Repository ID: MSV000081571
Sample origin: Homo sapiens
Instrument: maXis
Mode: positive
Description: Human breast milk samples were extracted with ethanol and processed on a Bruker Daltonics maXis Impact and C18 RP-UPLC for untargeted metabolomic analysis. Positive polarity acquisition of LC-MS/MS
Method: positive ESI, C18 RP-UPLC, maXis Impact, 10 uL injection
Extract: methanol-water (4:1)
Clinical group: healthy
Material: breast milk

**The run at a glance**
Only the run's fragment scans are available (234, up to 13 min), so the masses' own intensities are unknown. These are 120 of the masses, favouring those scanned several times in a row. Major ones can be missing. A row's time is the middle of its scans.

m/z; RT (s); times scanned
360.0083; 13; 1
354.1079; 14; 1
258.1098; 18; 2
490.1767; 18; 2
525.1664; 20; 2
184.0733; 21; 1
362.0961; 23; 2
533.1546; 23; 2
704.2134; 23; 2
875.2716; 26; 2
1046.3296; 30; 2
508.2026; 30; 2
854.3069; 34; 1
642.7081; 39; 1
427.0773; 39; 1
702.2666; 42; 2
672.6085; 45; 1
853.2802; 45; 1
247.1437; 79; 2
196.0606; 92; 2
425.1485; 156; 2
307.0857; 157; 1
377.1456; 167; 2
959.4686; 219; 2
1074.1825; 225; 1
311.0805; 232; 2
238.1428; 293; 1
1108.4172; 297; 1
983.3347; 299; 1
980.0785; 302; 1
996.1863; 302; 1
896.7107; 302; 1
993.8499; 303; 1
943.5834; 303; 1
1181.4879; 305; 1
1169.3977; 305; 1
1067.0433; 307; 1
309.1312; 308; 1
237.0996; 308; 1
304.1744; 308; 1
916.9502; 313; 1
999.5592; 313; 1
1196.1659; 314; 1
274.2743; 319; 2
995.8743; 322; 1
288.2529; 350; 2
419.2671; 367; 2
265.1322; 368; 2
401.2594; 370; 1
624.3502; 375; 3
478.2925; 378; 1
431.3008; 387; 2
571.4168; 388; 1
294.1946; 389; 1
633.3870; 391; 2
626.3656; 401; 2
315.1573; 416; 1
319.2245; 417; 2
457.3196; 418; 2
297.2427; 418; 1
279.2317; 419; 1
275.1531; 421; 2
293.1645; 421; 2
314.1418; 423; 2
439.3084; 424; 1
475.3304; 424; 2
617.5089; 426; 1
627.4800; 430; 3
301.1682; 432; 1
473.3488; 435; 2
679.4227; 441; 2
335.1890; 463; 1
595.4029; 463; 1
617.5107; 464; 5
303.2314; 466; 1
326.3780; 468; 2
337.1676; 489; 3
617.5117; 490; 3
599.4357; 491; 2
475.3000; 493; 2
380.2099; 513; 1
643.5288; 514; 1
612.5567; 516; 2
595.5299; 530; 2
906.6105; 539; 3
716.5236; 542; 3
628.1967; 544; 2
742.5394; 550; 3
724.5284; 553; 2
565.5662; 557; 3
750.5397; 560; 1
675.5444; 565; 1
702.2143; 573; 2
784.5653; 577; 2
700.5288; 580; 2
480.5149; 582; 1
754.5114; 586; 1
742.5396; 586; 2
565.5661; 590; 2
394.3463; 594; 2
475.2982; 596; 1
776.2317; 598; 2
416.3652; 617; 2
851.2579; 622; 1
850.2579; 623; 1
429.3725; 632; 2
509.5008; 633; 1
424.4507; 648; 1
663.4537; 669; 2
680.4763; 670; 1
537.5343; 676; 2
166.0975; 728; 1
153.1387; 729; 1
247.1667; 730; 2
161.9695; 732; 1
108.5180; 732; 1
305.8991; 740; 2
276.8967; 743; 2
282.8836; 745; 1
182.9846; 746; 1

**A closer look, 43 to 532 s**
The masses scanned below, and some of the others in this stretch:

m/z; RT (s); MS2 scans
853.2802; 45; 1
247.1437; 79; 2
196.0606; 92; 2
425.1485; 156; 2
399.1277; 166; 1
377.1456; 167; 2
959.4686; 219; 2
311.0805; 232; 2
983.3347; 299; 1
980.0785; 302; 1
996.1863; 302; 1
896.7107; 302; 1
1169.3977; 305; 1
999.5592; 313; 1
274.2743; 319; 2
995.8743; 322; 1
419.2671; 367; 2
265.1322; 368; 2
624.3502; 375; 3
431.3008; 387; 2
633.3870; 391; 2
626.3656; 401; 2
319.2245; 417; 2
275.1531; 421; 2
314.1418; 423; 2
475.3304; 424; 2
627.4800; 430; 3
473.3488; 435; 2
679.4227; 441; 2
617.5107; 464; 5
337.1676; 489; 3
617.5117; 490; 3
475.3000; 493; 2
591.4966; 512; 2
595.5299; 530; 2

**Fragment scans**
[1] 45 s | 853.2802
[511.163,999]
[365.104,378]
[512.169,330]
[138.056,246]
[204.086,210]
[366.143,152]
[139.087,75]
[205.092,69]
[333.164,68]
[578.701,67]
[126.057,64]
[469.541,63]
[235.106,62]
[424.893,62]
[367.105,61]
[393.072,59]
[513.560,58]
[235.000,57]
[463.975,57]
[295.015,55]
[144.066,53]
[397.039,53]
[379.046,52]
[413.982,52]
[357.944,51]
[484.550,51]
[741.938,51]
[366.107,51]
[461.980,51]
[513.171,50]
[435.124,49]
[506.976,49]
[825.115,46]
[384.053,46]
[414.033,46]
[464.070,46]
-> Fragments with one fitting formula: 144.066 C6H10NO3+, 139.087 C7H11N2O+.

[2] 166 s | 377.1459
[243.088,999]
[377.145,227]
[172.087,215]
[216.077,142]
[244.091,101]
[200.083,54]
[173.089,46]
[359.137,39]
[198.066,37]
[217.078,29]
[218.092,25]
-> Fragment formulas: 216.077 C11H10N3O2+, 200.083 C11H10N3O+, 198.066 C11H8N3O+, 172.087 C10H10N3+. Tentative: Riboflavin (C17H20N4O6, [M+H]+), Cc1cc2nc3c(=O)[nH]c(=O)nc-3n(CC(O)C(O)C(O)CO)c2cc1C, or a close isomer.

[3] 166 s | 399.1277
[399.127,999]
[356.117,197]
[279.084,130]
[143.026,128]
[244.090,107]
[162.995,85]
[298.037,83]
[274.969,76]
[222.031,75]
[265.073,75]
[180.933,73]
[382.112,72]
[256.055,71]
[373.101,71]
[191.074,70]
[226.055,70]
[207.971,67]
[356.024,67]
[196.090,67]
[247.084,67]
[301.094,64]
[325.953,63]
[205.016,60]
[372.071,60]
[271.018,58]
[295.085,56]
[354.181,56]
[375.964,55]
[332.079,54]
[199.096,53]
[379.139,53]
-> Comes out with scan 2, and the two masses fit one molecule, C17H20N4O6, as [M+H]+ there and [M+Na]+ here. That would make the ion C17H20N4NaO6+.

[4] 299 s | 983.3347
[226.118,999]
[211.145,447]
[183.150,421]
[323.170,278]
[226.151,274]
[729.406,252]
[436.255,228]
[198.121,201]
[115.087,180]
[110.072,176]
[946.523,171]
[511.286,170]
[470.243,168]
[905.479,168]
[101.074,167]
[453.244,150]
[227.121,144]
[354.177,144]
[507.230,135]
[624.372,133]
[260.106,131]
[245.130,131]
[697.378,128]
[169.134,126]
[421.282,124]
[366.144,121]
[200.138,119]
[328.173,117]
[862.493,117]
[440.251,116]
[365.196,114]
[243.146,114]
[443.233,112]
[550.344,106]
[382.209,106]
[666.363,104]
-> Fragments with one fitting formula: 169.134 C9H17N2O+, 115.087 C5H11N2O+.

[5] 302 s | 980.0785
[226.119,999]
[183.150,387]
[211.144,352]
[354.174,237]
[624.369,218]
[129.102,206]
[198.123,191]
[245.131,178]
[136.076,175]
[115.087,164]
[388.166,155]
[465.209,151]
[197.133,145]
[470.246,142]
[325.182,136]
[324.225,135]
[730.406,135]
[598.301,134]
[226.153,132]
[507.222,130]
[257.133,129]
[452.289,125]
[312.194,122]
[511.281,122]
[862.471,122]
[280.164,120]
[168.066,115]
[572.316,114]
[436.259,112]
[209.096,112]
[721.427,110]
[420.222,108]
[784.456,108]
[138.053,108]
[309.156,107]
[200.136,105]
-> Fragments with one fitting formula: 168.066 C8H10NO3+, 136.076 C8H10NO+, 129.102 C6H13N2O+, 115.087 C5H11N2O+. Possible markers: 136.076 (tyrosine immonium).

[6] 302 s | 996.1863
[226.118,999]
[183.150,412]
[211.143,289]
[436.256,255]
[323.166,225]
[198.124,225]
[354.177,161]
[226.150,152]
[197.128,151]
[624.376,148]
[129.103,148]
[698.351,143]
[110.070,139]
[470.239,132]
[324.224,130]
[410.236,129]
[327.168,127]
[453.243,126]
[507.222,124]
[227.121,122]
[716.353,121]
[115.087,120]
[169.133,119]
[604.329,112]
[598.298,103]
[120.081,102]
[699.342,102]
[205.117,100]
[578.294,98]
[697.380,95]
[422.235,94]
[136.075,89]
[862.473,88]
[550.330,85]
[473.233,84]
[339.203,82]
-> Fragments with one fitting formula: 129.103 C6H13N2O+, 120.081 C8H10N+, 115.087 C5H11N2O+.

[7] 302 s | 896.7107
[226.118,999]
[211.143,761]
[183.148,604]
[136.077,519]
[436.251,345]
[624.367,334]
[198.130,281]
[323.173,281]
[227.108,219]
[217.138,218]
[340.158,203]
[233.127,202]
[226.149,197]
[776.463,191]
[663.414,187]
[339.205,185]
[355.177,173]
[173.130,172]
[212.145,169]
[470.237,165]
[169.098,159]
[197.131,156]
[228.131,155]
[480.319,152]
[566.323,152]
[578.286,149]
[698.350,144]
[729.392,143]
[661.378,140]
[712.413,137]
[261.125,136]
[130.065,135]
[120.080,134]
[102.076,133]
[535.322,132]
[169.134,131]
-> Fragments with one fitting formula: 169.134 C9H17N2O+, 130.065 C9H8N+.

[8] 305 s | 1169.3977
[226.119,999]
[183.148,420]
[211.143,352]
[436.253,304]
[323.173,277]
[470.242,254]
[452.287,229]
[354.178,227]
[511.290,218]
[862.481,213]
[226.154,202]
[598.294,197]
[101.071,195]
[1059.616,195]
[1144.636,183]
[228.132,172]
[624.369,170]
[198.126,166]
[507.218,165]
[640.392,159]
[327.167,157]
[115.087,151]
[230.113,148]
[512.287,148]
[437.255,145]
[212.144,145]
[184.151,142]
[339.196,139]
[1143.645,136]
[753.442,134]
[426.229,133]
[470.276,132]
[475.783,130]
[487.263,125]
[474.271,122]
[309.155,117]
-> Fragments with one fitting formula: 115.087 C5H11N2O+, 101.071 C4H9N2O+.

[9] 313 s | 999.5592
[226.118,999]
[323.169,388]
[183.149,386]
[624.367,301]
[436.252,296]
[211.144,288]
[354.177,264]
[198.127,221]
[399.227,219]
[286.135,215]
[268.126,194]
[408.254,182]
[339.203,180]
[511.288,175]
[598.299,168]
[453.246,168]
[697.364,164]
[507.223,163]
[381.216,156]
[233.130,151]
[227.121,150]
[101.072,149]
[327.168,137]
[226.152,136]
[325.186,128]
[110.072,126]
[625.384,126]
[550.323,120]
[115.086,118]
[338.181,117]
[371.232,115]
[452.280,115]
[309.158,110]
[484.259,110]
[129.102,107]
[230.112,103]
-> Fragments with one fitting formula: 129.102 C6H13N2O+, 115.086 C5H11N2O+.

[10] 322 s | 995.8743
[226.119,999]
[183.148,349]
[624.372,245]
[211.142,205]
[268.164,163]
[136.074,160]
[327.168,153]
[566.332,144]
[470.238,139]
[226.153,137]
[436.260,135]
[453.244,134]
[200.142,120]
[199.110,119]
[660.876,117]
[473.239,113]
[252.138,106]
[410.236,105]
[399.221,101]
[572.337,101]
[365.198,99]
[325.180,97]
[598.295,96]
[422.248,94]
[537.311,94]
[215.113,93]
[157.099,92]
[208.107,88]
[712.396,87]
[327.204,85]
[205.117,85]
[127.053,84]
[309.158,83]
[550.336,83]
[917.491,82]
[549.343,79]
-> Best ion formula, uncertain: C63H115N2O6+. This ion alone may not settle the call.

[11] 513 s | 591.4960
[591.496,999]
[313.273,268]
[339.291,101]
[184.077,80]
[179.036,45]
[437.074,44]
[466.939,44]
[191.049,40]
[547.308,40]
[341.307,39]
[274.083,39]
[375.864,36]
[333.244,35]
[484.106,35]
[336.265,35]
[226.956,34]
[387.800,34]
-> Best ion formula, uncertain: C35H68NaO5+.

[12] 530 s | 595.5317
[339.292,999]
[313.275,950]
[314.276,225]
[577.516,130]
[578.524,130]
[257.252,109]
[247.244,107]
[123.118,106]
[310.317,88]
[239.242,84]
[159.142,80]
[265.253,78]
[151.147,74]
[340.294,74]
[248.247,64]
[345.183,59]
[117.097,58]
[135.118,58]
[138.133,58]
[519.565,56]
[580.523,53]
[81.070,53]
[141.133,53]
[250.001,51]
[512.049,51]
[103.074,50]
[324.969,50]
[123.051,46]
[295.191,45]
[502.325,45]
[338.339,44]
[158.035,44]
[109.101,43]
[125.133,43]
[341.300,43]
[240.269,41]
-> Best ion formula, uncertain: C37H71O5+. A better scan would help confirm this.

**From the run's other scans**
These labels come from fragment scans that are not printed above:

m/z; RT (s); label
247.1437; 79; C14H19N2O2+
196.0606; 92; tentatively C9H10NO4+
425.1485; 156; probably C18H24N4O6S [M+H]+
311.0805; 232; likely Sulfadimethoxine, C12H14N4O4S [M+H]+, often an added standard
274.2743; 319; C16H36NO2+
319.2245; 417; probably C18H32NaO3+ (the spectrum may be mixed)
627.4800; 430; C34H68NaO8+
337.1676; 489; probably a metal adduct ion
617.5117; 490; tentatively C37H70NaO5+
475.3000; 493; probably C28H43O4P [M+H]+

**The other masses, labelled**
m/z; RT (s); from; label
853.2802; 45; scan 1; no label
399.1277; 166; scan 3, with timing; probably [M+Na]+ of the molecule that gives 377.1456 (tentatively Riboflavin or an isomer)
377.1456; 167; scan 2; tentatively Riboflavin or an isomer, C17H20N4O6 [M+H]+
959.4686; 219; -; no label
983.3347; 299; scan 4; no label
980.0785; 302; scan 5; no label
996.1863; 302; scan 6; no label
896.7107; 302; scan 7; no label
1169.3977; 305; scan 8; no label
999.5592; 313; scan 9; no label
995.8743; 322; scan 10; tentatively C63H115N2O6+
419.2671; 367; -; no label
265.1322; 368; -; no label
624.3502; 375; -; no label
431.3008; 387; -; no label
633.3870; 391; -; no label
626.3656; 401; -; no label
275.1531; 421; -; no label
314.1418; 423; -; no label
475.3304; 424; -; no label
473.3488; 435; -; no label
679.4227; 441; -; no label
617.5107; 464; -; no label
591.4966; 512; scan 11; tentatively C35H68NaO5+
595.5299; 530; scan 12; tentatively C37H71O5+

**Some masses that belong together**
- At 167 s, 2 masses probably come from one molecule, tentatively Riboflavin or an isomer (C17H20N4O6): 377.1456 [M+H]+ and 399.1277 [M+Na]+.